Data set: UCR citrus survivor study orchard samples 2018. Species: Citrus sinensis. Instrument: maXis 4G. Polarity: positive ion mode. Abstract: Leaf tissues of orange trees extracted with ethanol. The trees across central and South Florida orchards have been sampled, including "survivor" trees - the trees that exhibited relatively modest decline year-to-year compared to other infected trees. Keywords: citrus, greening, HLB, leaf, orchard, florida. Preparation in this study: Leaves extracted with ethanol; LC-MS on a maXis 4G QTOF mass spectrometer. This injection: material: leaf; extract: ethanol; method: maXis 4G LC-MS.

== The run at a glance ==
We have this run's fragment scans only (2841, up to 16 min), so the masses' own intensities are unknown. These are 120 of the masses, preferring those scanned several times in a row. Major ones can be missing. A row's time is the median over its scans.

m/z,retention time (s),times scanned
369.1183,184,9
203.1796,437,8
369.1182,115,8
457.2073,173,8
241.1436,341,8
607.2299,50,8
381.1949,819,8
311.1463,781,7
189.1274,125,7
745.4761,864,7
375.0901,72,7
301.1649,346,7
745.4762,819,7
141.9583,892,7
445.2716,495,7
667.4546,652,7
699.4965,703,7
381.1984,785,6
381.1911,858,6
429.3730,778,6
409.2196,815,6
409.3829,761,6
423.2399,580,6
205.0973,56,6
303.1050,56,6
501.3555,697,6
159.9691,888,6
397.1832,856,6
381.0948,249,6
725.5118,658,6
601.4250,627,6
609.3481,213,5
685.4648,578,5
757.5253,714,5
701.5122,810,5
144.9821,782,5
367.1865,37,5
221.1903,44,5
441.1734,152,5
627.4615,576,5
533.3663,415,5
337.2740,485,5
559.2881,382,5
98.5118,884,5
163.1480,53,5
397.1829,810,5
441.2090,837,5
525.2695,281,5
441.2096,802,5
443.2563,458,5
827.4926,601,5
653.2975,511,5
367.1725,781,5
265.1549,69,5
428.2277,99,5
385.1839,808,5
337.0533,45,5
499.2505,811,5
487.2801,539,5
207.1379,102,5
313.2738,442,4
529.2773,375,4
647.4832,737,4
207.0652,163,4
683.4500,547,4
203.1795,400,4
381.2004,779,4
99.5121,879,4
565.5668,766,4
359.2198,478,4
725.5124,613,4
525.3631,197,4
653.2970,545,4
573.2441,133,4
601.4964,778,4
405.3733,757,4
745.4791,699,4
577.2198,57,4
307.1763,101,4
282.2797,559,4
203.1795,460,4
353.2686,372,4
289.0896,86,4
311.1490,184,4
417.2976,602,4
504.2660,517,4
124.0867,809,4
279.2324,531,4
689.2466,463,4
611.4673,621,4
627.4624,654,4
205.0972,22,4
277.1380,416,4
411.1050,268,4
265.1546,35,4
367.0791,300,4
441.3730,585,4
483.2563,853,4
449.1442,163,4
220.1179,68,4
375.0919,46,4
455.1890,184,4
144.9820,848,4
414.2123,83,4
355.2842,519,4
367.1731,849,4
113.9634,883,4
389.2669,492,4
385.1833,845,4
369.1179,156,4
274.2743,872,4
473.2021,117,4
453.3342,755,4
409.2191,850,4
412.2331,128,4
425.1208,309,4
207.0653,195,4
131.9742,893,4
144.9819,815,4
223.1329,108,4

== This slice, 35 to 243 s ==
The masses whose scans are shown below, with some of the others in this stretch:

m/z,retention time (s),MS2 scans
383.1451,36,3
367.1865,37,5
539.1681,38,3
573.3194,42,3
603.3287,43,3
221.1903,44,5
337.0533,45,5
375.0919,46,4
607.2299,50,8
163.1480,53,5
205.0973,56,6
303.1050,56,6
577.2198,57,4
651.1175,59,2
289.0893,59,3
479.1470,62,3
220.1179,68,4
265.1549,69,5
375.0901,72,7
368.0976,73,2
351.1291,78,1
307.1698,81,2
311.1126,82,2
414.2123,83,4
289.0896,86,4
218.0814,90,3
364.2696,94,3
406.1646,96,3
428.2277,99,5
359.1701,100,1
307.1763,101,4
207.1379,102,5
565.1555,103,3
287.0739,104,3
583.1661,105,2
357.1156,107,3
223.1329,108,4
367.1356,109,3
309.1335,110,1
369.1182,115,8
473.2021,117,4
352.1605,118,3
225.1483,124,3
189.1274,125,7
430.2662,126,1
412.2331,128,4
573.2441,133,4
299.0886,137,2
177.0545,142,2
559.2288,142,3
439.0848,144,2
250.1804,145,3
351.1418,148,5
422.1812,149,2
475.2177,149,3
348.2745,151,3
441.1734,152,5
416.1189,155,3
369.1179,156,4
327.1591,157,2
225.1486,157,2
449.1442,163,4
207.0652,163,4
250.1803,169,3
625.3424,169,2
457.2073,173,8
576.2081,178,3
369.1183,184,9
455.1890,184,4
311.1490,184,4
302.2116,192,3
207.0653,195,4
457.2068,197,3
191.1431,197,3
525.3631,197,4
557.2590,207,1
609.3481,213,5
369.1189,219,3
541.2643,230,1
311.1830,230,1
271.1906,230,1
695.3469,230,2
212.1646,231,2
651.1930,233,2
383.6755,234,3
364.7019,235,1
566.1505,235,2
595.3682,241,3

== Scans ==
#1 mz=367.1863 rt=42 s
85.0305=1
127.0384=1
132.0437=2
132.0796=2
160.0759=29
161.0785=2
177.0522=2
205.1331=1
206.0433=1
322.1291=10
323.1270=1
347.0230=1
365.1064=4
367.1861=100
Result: Ion C18H27N2O6+, likely [M+H]+ of C18H26N2O6; structure open.
Structure candidates for C18H26N2O6 [M+H]+, most likely first: CN(C)CCc1c[nH]c2ccc(OC3OC(CO)C(O)C(O)C3O)cc12 54%; CN(C)CCc1c[nH]c2cc(OC3OC(CO)C(O)C(O)C3O)ccc12 18%; other 28%
Annotated peaks: 127.0384: C6H7O3+; 132.0437: C8H6NO+; 132.0796: C9H10N+; 160.0759: C10H10NO+; 205.1331: C12H17N2O+; 322.1291: C16H20NO6+ (loss of C2H7N); 367.1861: C18H27N2O6+ (precursor)

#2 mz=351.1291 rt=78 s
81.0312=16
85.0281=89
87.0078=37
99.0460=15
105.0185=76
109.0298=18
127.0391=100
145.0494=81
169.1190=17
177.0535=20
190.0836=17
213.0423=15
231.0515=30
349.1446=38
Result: Ion C14H23O10+, likely [M+H]+ of C14H22O10; structure open.
Annotated peaks: 85.0281: C4H5O2+; 87.0078: C3H3O3+; 105.0185: C3H5O4+; 127.0391: C6H7O3+; 145.0494: C6H9O4+; 177.0535: C10H9O3+

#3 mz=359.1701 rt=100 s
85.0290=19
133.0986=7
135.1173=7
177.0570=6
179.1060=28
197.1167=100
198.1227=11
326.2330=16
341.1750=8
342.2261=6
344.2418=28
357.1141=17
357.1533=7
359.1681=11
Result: Ion C17H27O8+, likely [M+H]+ of C17H26O8; structure open.
Structure candidates for C17H26O8 [M+H]+, most likely first: CC1(C)CC(OC2OC(CO)C(O)C(O)C2O)CC2(C)OC(=O)C=C12 39%; other 61%
Annotated peaks: 85.0290: C4H5O2+; 135.1173: C10H15+; 179.1060: C11H15O2+; 197.1167: C11H17O3+; 359.1681: C17H27O8+ (precursor)

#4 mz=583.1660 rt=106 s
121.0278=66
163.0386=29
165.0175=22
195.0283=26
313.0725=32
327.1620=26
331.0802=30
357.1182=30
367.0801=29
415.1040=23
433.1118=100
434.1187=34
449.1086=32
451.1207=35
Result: Ion C26H31O15+, likely [M+H]+ of C26H30O15; structure open.
Annotated peaks: 121.0278: C7H5O2+; 163.0386: C9H7O3+; 165.0175: C8H5O4+; 195.0283: C9H7O5+; 331.0802: C17H15O7+; 357.1182: C16H21O9+; 433.1118: C21H21O10+; 434.1187: C21H22O10+•; 449.1086: C21H21O11+

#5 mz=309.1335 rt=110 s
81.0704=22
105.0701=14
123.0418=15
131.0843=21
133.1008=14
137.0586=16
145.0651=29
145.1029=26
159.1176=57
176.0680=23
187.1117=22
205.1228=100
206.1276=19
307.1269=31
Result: Ion formula C16H21O6+; adduct and structure open.
Annotated peaks: 81.0704: C6H9+; 105.0701: C8H9+; 133.1008: C10H13+; 137.0586: C8H9O2+; 145.0651: C10H9O+; 187.1117: C13H15O+; 205.1228: C13H17O2+

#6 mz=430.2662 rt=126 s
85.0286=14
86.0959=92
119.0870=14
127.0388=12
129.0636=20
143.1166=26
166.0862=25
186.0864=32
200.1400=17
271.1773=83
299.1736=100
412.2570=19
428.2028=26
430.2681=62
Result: Ion C19H36N5O6+, likely [M+H]+ of C19H35N5O6; structure open.
Annotated peaks: 85.0286: C4H5O2+; 86.0959: C5H12N+; 127.0388: C6H7O3+; 166.0862: C9H12NO2+; 186.0864: C7H12N3O3+; 299.1736: C16H21N5O+•; 430.2681: C19H36N5O6+ (precursor)

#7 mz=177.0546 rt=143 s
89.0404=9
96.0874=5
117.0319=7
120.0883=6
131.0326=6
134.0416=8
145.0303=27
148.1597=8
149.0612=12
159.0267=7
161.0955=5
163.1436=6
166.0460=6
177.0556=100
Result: Ion C10H9O3+, likely [M+H]+ of C10H8O3; structure open.

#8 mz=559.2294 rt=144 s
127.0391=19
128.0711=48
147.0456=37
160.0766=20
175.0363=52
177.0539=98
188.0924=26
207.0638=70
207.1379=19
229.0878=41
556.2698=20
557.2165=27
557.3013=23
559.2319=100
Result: By mass alone: 127.0391 C6H7O3+.

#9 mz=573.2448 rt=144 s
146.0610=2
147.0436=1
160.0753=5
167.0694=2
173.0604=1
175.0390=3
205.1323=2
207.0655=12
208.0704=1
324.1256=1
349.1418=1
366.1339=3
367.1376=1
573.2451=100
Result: Ion C29H37N2O10+, likely [M+H]+ of C29H36N2O10; structure open.
Annotated peaks: 147.0436: C9H7O2+; 160.0753: C10H10NO+; 167.0694: C9H11O3+; 173.0604: C11H9O2+; 175.0390: C10H7O3+; 205.1323: C12H17N2O+; 207.0655: C11H11O4+; 349.1418: C22H21O4+; 366.1339: C21H20NO5+; 573.2451: C29H37N2O10+ (precursor)

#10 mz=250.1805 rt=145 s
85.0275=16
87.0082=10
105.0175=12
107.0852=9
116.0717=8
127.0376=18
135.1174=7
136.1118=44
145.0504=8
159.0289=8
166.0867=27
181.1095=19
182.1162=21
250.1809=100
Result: By mass alone: 136.1118 C9H14N+, 107.0852 C8H11+.

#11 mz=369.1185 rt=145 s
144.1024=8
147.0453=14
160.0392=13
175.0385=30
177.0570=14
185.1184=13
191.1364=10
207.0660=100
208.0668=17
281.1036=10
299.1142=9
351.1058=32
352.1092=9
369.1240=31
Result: Ion C17H21O9+, likely [M+H]+ of C17H20O9; structure open.

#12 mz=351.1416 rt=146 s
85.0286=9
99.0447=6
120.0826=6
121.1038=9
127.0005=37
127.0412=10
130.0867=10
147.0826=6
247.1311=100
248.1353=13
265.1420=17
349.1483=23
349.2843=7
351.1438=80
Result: Precursor loses C3H2O3 to 265.1420. By mass alone: 85.0286 C4H5O2+.

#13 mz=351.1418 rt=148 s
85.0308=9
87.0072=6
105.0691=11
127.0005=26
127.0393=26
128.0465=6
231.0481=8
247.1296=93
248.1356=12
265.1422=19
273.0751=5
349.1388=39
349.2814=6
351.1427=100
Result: Best ion formula, uncertain: C16H24NaO7+.
Structure candidates for C16H24O7 [M+Na]+, most likely first: Rhododendrin, CC(CCc1ccc(O)cc1)OC1OC(CO)C(O)C(O)C1O 11%; Cc1cc(O)c(C(C)C)cc1OC1OC(CO)C(O)C(O)C1O 6%; other 83%
Annotated peaks: 87.0072: C3H3O3+; 105.0691: C8H9+; 127.0005: C3H4NaO4+; 127.0393: C6H7O3+; 231.0481: C7H12NaO7+; 247.1296: C13H20NaO3+; 265.1422: C15H21O4+ (loss of CH3NaO3)

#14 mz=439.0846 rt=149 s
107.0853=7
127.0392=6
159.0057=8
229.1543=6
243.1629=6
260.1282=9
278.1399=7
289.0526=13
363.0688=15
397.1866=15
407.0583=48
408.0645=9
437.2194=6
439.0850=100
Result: Ion C17H20NaO12+, likely [M+Na]+ of C17H20O12; structure open.
Annotated peaks: 107.0853: C8H11+; 127.0392: C6H7O3+; 159.0057: C7H4NaO3+; 289.0526: C9H14NaO9+; 363.0688: C15H16NaO9+ (loss of C2H4O3); 407.0583: C16H16NaO11+ (loss of CH4O); 439.0850: C17H20NaO12+ (precursor)

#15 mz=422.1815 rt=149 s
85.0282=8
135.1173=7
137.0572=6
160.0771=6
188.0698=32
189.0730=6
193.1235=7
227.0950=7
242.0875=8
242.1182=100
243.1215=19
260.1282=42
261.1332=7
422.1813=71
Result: Ion C21H28NO8+, likely [M+H]+ of C21H27NO8; structure open.

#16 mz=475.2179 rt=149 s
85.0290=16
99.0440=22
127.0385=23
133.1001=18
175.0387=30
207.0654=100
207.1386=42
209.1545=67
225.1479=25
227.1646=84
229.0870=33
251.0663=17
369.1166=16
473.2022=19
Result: Ion C22H35O11+, likely [M+H]+ of C22H34O11; structure open.
Annotated peaks: 85.0290: C4H5O2+; 99.0440: C5H7O2+; 127.0385: C6H7O3+; 133.1001: C10H13+; 175.0387: C10H7O3+; 207.0654: C11H11O4+; 225.1479: C13H21O3+; 227.1646: C13H23O3+

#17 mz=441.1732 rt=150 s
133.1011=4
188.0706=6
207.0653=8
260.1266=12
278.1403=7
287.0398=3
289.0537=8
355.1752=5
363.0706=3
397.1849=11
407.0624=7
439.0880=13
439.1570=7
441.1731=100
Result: Ion C19H30NaO10+, likely [M+Na]+ of C19H30O10; structure open.

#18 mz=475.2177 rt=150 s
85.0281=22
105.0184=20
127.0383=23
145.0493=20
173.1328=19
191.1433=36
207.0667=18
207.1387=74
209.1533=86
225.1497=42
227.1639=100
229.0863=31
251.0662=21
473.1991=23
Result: Ion C22H35O11+, likely [M+H]+ of C22H34O11; structure open.
Annotated peaks: 85.0281: C4H5O2+; 105.0184: C3H5O4+; 127.0383: C6H7O3+; 145.0493: C6H9O4+; 173.1328: C13H17+; 191.1433: C13H19O+; 209.1533: C13H21O2+; 227.1639: C13H23O3+; 229.0863: C14H13O3+

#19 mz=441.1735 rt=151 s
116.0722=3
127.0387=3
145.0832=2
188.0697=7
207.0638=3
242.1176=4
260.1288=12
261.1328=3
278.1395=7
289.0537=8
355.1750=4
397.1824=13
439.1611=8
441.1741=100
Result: Ion formula C19H30NaO10+; adduct and structure open. This scan alone may not settle the call.

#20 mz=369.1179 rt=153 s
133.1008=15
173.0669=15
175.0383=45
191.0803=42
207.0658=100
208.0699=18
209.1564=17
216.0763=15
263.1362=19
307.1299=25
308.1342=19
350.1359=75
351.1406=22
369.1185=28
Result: Ion C17H21O9+, likely [M+H]+ of C17H20O9; structure open. Much of the strong signal is not assigned to this ion.

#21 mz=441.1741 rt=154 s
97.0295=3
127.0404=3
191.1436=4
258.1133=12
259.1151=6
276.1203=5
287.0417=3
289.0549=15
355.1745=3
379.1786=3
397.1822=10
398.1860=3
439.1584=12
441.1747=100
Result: Ion formula C19H30NaO10+; adduct and structure open. This scan alone may not settle the call.

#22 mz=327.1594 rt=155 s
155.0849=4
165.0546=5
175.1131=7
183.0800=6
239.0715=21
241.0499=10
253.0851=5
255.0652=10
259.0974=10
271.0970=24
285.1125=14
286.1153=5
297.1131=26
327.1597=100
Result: Ion C20H23O4+, likely [M+H]+ of C20H22O4; structure open.

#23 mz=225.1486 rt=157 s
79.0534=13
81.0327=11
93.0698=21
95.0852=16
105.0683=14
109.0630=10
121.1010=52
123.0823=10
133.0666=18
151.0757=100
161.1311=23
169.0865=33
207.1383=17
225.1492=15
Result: Ion formula C13H21O3+; adduct and structure open. This scan alone may not settle the call.
Annotated peaks: 79.0534: C6H7+; 81.0327: C5H5O+; 93.0698: C7H9+; 95.0852: C7H11+; 121.1010: C9H13+; 151.0757: C9H11O2+ (loss of C4H10O); 169.0865: C9H13O3+ (loss of C4H8); 207.1383: C13H19O2+ (loss of H2O); 225.1492: C13H21O3+ (precursor)

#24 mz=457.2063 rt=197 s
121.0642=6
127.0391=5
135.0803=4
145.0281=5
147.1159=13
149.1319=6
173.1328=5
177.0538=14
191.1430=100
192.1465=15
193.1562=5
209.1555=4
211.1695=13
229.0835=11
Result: Ion formula C22H33O10+; adduct and structure open.
Annotated peaks: 121.0642: C8H9O+; 127.0391: C6H7O3+; 145.0281: C9H5O2+; 147.1159: C11H15+; 149.1319: C11H17+; 173.1328: C13H17+; 177.0538: C10H9O3+; 191.1430: C13H19O+; 211.1695: C13H23O2+

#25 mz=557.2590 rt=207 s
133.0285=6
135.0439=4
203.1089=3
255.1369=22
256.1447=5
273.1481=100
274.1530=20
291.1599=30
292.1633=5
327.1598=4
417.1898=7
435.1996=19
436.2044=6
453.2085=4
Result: Ion C27H41O12+, likely [M+H]+ of C27H40O12; structure open.
Annotated peaks: 133.0285: C8H5O2+; 255.1369: C17H19O2+; 273.1481: C17H21O3+; 435.1996: C23H31O8+

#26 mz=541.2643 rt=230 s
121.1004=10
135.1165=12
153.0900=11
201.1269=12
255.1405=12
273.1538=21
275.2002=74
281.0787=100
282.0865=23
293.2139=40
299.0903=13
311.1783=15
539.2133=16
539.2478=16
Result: Ion formula C27H41O11+; adduct and structure open. This scan alone may not settle the call.

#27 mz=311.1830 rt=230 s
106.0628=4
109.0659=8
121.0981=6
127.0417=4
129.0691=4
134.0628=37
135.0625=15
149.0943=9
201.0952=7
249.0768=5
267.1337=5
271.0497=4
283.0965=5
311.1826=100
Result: By mass alone: 129.0691 C10H9+.

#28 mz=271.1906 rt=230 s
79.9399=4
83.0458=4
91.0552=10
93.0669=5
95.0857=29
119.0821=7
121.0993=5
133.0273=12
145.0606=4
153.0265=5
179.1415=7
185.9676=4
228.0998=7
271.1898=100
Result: Ion formula C15H27O4+; adduct and structure open.

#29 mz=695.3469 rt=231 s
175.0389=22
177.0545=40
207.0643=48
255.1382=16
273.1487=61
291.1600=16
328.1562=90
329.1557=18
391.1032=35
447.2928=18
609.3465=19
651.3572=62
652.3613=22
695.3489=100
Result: Ion C38H44FN8O4+; neutral C38H43FN8O4, RDBE 21; structure open.
Annotated peaks: 207.0643: C11H11O4+; 329.1557: C23H20FN+•; 391.1032: C21H11N8O+; 651.3572: C37H44FN8O2+ (loss of CO2); 695.3489: C38H44FN8O4+ (precursor)

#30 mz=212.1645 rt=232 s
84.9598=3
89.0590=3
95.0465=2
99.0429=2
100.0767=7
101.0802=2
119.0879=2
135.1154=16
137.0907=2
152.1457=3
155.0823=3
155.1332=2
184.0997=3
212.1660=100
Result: By mass alone: 89.0590 C4H9O2+.

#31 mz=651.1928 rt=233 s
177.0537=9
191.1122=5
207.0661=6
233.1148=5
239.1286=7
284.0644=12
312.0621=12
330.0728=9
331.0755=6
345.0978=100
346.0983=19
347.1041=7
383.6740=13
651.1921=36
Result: Ion C30H35O16+, likely [M+H]+ of C30H34O16; structure open.

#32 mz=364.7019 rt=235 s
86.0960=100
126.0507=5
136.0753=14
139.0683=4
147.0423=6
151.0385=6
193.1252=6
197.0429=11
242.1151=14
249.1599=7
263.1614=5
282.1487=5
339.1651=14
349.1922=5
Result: By mass alone: 136.0753 C8H10NO+, 86.0960 C5H12N+.

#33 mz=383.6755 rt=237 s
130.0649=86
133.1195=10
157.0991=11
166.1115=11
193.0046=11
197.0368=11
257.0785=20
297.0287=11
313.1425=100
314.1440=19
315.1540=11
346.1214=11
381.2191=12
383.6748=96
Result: By mass alone: 130.0649 C9H8N+.

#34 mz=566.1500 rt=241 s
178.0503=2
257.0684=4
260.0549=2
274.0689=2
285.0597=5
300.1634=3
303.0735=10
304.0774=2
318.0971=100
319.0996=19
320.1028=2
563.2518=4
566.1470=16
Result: Ion C25H28NO14+, likely [M+H]+ of C25H27NO14; structure open.
Annotated peaks: 285.0597: C12H13O8+; 303.0735: C15H13NO6+•; 318.0971: C16H16NO6+; 566.1470: C25H28NO14+ (precursor)

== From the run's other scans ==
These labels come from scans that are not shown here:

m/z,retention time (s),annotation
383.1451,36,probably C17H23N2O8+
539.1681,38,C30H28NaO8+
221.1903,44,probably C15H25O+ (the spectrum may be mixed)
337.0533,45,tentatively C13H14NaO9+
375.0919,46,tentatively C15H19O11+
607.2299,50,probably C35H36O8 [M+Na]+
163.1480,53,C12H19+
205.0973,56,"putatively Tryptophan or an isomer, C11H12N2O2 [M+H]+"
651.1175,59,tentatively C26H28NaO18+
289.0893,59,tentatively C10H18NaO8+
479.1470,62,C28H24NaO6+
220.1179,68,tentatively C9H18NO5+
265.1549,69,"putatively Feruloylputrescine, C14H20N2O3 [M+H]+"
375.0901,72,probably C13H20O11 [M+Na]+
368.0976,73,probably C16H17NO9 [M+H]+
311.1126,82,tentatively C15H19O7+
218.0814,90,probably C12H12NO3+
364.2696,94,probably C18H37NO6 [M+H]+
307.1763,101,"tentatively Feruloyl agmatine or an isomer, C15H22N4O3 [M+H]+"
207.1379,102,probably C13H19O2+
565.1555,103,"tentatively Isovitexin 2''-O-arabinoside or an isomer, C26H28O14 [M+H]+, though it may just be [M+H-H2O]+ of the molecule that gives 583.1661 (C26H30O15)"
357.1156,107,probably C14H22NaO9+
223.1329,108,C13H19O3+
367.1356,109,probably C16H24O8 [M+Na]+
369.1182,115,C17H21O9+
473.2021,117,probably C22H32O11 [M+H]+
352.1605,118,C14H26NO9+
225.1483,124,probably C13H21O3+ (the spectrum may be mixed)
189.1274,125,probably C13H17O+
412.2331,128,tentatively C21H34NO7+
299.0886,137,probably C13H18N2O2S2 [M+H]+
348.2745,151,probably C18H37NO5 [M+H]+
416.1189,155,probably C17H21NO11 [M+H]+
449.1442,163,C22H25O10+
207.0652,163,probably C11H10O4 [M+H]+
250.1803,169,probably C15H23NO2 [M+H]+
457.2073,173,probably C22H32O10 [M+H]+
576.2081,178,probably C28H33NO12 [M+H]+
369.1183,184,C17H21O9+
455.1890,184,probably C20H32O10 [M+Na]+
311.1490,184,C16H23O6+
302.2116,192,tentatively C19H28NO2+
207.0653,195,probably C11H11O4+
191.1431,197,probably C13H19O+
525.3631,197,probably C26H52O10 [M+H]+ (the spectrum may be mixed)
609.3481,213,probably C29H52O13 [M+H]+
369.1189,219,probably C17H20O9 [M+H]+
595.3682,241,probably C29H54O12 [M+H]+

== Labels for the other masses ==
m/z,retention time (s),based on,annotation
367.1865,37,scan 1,probably C18H26N2O6 [M+H]+
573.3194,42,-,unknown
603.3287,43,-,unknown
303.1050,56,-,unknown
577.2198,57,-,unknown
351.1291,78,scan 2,probably C14H22O10 [M+H]+
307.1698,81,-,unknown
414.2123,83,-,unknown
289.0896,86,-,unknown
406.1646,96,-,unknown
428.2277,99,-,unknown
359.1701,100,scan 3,probably C17H26O8 [M+H]+
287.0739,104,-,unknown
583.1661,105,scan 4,probably C26H30O15 [M+H]+
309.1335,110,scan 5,C16H21O6+
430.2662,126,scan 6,probably C19H35N5O6 [M+H]+
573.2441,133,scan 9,probably C29H36N2O10 [M+H]+
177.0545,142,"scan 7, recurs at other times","probably C10H8O3 [M+H]+ (perhaps background, or a peak's tail)"
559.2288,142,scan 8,unknown
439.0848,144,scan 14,probably C17H20O12 [M+Na]+
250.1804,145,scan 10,unknown
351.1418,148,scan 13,tentatively C16H24NaO7+
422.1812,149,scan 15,probably C21H27NO8 [M+H]+
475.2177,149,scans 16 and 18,probably C22H34O11 [M+H]+
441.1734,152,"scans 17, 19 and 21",probably C19H30O10 [M+Na]+
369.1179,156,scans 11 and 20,probably C17H20O9 [M+H]+
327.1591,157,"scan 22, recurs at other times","probably C20H22O4 [M+H]+ (perhaps background, or a peak's tail)"
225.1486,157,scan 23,probably C13H21O3+
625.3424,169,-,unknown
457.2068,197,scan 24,C22H33O10+
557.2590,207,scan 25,probably C27H40O12 [M+H]+
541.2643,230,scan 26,probably C27H41O11+
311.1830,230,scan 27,unknown
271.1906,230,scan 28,probably C15H27O4+
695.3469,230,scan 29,C38H44FN8O4+
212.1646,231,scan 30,unknown
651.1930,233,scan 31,probably C30H34O16 [M+H]+
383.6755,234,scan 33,unknown
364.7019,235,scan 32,unknown
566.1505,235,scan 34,probably C25H27NO14 [M+H]+